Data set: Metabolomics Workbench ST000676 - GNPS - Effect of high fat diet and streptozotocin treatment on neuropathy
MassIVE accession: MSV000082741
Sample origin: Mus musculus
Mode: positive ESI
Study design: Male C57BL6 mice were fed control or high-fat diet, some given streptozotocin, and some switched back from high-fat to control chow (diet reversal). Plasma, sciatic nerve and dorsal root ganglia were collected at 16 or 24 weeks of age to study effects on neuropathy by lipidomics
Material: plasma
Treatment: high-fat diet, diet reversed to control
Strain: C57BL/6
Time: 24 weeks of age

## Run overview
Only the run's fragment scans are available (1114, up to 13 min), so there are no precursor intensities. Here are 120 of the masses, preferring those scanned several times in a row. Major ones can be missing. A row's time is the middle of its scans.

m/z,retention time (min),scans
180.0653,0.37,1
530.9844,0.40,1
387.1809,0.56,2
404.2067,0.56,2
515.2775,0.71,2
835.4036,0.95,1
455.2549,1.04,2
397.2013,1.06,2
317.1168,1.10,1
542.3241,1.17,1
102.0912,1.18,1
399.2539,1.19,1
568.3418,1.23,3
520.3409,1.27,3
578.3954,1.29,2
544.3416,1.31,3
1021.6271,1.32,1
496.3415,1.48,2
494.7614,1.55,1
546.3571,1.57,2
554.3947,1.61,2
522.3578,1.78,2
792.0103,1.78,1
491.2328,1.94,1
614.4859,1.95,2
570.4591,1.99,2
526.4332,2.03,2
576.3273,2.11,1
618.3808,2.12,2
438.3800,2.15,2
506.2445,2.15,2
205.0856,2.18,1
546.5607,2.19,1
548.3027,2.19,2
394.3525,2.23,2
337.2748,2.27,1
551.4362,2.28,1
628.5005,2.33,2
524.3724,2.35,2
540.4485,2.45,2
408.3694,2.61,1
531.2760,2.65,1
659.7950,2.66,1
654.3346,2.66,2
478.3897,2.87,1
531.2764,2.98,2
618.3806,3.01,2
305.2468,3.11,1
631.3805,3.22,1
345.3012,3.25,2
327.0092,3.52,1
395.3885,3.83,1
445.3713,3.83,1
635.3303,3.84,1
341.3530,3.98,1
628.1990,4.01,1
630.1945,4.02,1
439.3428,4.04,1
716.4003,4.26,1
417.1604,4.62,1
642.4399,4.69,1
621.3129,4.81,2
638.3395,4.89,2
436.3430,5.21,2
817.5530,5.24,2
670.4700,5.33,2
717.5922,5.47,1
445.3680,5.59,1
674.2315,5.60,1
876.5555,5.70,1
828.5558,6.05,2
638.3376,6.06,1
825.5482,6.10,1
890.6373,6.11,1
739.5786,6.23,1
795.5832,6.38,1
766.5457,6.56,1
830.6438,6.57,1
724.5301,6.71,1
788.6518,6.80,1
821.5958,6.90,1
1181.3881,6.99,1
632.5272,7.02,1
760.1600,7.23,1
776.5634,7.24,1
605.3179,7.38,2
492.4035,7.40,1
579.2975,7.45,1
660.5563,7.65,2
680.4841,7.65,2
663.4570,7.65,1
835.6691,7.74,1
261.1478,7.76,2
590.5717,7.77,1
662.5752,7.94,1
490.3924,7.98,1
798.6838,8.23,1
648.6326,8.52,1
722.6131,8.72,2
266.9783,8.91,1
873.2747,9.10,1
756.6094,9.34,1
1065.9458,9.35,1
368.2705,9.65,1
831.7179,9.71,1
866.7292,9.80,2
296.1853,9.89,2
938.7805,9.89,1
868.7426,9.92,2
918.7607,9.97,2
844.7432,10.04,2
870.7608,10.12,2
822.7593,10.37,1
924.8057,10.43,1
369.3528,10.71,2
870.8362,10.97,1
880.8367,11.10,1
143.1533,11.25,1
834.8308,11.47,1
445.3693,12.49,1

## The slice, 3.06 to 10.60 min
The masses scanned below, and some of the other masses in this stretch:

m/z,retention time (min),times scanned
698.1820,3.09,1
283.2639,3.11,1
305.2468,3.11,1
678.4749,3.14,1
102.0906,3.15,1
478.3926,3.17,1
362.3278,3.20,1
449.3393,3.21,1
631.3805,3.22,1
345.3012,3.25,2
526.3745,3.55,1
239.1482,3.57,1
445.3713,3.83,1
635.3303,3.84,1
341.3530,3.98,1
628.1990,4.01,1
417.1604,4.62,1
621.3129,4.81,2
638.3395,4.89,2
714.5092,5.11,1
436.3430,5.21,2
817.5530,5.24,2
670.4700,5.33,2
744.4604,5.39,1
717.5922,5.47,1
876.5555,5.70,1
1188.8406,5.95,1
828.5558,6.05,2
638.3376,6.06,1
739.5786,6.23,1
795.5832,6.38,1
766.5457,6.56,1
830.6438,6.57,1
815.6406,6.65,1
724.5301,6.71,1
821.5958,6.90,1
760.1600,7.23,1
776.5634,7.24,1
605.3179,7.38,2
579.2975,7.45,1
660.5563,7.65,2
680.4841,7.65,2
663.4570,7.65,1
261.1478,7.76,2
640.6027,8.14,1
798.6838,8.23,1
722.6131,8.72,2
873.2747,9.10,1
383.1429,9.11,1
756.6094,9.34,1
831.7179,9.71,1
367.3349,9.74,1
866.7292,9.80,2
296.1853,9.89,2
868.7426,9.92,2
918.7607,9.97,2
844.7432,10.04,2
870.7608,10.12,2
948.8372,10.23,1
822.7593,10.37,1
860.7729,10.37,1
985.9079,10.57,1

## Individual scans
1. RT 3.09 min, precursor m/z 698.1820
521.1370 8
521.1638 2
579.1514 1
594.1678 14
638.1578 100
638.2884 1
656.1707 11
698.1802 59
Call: Losses from the precursor: C2H2O to 656.1707, C2H4O2 to 638.1578.

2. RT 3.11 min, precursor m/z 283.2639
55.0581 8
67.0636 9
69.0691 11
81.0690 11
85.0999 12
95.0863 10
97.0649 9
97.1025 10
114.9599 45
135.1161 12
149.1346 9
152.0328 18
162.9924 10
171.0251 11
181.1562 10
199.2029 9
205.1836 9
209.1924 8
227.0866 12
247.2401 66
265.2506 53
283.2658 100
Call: Losses from the precursor: H2O to 265.2506, 2 H2O to 247.2401. Low-mass fragments fit 95.0863 C7H11+, 85.0999 C6H13+, 69.0691 C5H9+.

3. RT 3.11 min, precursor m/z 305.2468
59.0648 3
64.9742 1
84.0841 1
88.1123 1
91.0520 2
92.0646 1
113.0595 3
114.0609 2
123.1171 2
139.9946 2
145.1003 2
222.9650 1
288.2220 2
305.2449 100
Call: Tentative composition C20H33O2+. A better scan would help confirm this.

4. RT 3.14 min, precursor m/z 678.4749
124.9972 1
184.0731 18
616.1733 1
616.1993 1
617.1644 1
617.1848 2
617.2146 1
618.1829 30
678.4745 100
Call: Tentative composition C35H69NO9P+.

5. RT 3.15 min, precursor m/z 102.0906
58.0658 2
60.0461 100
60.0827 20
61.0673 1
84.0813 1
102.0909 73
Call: Tentative composition C5H12NO+.

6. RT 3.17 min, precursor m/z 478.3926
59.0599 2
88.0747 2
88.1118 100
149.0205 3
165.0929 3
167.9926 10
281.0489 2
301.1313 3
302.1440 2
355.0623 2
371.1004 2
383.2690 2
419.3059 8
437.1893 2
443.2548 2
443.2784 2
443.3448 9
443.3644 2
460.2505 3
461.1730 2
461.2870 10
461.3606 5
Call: Ion formula C29H52NO4+; adduct and structure open. A better scan would help confirm this. Confidence 0.95.
Assigned peaks:
  m/z 88.1118 C5H14N+
  m/z 461.3606 C29H49O4+ (loss of NH3)

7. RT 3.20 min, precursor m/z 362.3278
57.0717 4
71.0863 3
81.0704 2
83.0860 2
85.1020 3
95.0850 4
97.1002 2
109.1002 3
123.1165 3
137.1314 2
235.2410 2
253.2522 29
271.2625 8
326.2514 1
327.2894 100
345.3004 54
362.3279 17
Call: Probably MG 17:0, C20H40O4, as [M+NH4]+. Confidence 0.83.
Assigned peaks:
  m/z 253.2522 C17H33O+
  m/z 271.2625 C17H35O2+ (loss of C3H9NO2)
  m/z 327.2894 C20H39O3+ (loss of H2O + NH3)
  m/z 345.3004 C20H41O4+ (loss of NH3)
  m/z 362.3279 C20H44NO4+ precursor

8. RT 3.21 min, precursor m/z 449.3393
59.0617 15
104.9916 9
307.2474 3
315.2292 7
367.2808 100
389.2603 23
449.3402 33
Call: Ranked ion formulas (unconfirmed): C26H45N2O4+ 0.32.

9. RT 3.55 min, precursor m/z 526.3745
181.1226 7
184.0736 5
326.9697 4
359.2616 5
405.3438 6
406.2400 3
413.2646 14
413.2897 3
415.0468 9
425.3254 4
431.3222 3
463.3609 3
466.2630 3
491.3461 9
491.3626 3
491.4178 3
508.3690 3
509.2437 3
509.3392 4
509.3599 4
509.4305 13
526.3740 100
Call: Unassigned.

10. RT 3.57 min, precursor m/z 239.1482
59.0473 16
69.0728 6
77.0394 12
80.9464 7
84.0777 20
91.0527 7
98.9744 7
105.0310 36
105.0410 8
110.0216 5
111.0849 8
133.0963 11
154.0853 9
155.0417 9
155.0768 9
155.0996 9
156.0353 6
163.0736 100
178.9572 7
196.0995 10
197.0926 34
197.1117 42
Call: Low-mass fragments fit 133.0963 C5H13N2O2+, 77.0394 C6H5+.

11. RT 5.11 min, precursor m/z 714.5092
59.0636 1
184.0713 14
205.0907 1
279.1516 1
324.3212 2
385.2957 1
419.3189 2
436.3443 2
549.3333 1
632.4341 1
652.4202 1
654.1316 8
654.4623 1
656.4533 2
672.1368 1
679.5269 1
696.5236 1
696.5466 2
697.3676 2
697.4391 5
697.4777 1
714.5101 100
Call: Tentative composition C39H73NO8P+.

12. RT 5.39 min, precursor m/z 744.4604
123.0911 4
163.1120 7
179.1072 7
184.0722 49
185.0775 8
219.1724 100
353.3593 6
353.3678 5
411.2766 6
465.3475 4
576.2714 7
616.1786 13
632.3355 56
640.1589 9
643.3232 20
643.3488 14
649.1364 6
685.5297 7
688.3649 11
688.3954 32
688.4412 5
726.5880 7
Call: Losses from the precursor: C4H8 to 688.3954. Low-mass fragments fit 163.1120 C11H15O+.

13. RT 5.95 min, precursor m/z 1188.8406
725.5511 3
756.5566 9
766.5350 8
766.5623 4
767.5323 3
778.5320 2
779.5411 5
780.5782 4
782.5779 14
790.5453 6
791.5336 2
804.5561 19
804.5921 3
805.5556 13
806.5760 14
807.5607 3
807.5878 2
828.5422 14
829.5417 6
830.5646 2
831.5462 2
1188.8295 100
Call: C61H110N11O12+; most likely C61H109N11O12 as [M+H]+. No structure assigned. Confidence 0.76.
Candidates for C61H109N11O12 [M+H]+, with the chance of each:
  Cyclosporin B, CC=CCC(C)C(O)C1C(=O)NC(C)C(=O)N(C)CC(=O)N(C)C(CC(C)C)C(=O)NC(C(C)C)C(=O)N(C)C(CC(C)C)C(=O)NC(C)C(=O)NC(C)C(=O)N(C)C(CC(C)C)C(=O)N(C)C(CC(C)C)C(=O)N(C)C(C(C)C)C(=O)N1C, p=0.15
  cyclosporin A metabolite M21, CC=CCC(C)C(O)C1C(=O)NC(CC)C(=O)N(C)CC(=O)NC(CC(C)C)C(=O)NC(C(C)C)C(=O)N(C)C(CC(C)C)C(=O)NC(C)C(=O)NC(C)C(=O)N(C)C(CC(C)C)C(=O)N(C)C(CC(C)C)C(=O)N(C)C(C(C)C)C(=O)N1C, p=0.12
  Cyclosporin E, CC=CCC(C)C(O)C1C(=O)NC(CC)C(=O)N(C)CC(=O)N(C)C(CC(C)C)C(=O)NC(C(C)C)C(=O)N(C)C(CC(C)C)C(=O)NC(C)C(=O)NC(C)C(=O)N(C)C(CC(C)C)C(=O)N(C)C(CC(C)C)C(=O)NC(C(C)C)C(=O)N1C, p=0.11
  CC=CCC(C)C(O)C1C(=O)NC(CC)C(=O)N(C)CC(=O)N(C)C(CC(C)C)C(=O)NC(C(C)C)C(=O)N(C)C(CC(C)C)C(=O)NC(C)C(=O)NC(C)C(=O)NC(CC(C)C)C(=O)N(C)C(CC(C)C)C(=O)N(C)C(C(C)C)C(=O)N1C, p=0.08
  CC=CCC(C)C(O)C1C(=O)NC(CC)C(=O)NCC(=O)N(C)C(CC(C)C)C(=O)NC(C(C)C)C(=O)N(C)C(CC(C)C)C(=O)NC(C)C(=O)NC(C)C(=O)N(C)C(CC(C)C)C(=O)N(C)C(CC(C)C)C(=O)N(C)C(C(C)C)C(=O)N1C, p=0.05
  something else, p=0.49

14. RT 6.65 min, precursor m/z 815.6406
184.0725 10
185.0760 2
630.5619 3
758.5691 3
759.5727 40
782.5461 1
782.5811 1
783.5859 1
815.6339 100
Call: Tentative composition C48H88NaO8+. Another ion of the same compound would help confirm this. Confidence 0.76.
Assigned peaks:
  m/z 759.5727 C44H80NaO8+ (loss of C4H8)
  m/z 815.6339 C48H88NaO8+ precursor

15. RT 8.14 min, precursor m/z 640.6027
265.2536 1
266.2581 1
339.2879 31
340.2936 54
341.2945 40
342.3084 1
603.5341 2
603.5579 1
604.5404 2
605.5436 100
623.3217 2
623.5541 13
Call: Ion formula C41H79NNaO2+; adduct and structure open. Another ion of the same compound would help confirm this. Some main peaks are unassigned, so the spectrum may be mixed.

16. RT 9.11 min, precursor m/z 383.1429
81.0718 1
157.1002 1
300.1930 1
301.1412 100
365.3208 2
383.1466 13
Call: Ranked ion formulas (unconfirmed): C22H24O4P+ 0.08.

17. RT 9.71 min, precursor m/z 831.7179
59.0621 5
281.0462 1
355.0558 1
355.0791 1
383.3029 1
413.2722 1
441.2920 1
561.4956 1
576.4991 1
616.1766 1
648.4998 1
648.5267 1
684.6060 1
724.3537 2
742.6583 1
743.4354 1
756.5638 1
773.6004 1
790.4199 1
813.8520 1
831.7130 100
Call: Tentative composition C51H95N2O6+. Another ion of the same compound would help confirm this.

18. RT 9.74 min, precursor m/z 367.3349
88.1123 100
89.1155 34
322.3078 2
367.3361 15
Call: Tentative composition C27H43+. Possibly formed in the source. Some main peaks are unassigned, so the spectrum may be mixed.

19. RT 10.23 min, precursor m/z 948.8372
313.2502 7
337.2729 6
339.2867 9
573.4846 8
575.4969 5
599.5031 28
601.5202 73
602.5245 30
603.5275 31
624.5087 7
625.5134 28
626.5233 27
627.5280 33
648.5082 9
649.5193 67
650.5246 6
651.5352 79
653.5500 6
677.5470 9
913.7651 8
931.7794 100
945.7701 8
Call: Tentative composition C62H110NO5+. Another ion of the same compound would help confirm this. Confidence 0.52.
Assigned peaks:
  m/z 313.2502 C22H33O+
  m/z 337.2729 C21H37O3+
  m/z 339.2867 C21H39O3+
  m/z 573.4846 C37H65O4+
  m/z 599.5031 C39H67O4+
  m/z 625.5134 C41H69O4+
  m/z 626.5233 C41H70O4+•
  m/z 649.5193 C43H69O4+
  m/z 651.5352 C43H71O4+
  m/z 653.5500 C43H73O4+
  m/z 677.5470 C45H73O4+

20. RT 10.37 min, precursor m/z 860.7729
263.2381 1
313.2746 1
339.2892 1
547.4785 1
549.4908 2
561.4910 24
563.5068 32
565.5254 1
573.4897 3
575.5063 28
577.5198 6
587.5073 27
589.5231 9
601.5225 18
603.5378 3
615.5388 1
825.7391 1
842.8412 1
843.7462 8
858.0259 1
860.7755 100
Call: Ion formula C54H102NO6+; adduct and structure open. Confidence 1.00. Likely class: Glycerolipids.
Assigned peaks:
  m/z 573.4897 C37H65O4+
  m/z 575.5063 C37H67O4+
  m/z 577.5198 C37H69O4+
  m/z 603.5378 C39H71O4+
  m/z 843.7462 C54H99O6+ (loss of NH3)
  m/z 860.7755 C54H102NO6+ precursor

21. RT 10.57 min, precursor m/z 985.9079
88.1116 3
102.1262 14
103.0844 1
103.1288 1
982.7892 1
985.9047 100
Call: Tentative composition C63H118NO6+. What was isolated is the M+1 isotope of that ion. Confidence 0.60.

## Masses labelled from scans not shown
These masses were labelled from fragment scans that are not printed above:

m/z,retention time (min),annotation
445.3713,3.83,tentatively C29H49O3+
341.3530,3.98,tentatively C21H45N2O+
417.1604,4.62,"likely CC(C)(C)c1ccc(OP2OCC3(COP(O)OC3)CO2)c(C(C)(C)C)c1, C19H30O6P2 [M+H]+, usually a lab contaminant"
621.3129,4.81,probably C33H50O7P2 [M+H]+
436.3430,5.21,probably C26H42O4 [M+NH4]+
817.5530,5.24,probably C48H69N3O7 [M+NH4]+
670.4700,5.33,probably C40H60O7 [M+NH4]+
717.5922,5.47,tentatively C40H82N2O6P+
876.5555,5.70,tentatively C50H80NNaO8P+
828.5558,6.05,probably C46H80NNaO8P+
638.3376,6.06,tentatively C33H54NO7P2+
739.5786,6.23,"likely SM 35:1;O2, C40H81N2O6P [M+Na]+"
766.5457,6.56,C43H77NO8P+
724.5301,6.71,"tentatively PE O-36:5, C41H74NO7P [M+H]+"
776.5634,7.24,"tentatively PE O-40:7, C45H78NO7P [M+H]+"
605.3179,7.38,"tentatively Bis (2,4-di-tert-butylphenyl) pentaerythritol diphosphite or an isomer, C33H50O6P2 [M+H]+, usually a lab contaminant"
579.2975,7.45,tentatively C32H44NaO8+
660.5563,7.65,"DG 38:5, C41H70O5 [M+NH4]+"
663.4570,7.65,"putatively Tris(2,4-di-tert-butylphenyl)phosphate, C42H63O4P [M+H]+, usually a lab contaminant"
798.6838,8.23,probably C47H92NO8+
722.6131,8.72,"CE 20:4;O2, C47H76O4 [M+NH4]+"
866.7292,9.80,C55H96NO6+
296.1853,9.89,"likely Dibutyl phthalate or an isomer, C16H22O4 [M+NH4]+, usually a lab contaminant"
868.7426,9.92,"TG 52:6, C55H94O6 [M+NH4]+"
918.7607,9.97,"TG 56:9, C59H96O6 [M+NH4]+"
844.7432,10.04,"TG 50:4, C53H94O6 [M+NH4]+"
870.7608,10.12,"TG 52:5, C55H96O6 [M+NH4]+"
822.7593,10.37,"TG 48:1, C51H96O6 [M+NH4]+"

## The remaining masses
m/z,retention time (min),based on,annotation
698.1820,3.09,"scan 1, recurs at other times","unassigned (perhaps background, or a peak's tail)"
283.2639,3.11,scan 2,unassigned
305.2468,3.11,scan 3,tentatively C20H33O2+
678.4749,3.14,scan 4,tentatively C35H69NO9P+
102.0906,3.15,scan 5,tentatively C5H12NO+
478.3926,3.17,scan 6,probably C29H52NO4+
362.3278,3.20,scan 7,"likely MG 17:0, C20H40O4 [M+NH4]+"
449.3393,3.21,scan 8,unassigned
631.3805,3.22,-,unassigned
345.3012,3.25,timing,probably [M+H]+ of the molecule that gives 362.3278 (likely MG 17:0)
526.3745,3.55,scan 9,unassigned
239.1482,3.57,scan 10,unassigned
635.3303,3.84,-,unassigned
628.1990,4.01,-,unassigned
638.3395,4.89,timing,probably [M+NH4]+ of the molecule that gives 621.3129 (C33H50O7P2)
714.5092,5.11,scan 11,tentatively C39H73NO8P+
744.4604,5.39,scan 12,unassigned
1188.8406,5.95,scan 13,probably C61H109N11O12 [M+H]+
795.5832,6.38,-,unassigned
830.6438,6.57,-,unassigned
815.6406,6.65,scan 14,tentatively C48H88NaO8+
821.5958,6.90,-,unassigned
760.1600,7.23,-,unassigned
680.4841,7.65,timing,"probably [M+NH4]+ of the molecule that gives 663.4570 (putatively Tris(2,4-di-tert-butylphenyl)phosphate), usually a lab contaminant"
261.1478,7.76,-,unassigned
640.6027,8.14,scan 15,probably C41H79NNaO2+ (the spectrum may be mixed)
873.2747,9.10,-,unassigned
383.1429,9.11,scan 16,unassigned
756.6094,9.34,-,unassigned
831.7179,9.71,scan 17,tentatively C51H95N2O6+
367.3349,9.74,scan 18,tentatively C27H43+ (the spectrum may be mixed)
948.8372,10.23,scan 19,tentatively C62H110NO5+
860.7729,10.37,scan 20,C54H102NO6+
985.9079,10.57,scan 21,perhaps an isotope peak of C63H118NO6+

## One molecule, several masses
- At 3.20 min, 2 masses probably come from one molecule, likely MG 17:0 (C20H40O4): 362.3278 [M+NH4]+ and 345.3012 [M+H]+.
- At 4.81 min, 2 masses probably come from one molecule, C33H50O7P2: 621.3129 [M+H]+ and 638.3395 [M+NH4]+.
- At 7.65 min, 2 masses probably come from one molecule, putatively Tris(2,4-di-tert-butylphenyl)phosphate (C42H63O4P), usually a lab contaminant: 663.4570 [M+H]+ and 680.4841 [M+NH4]+.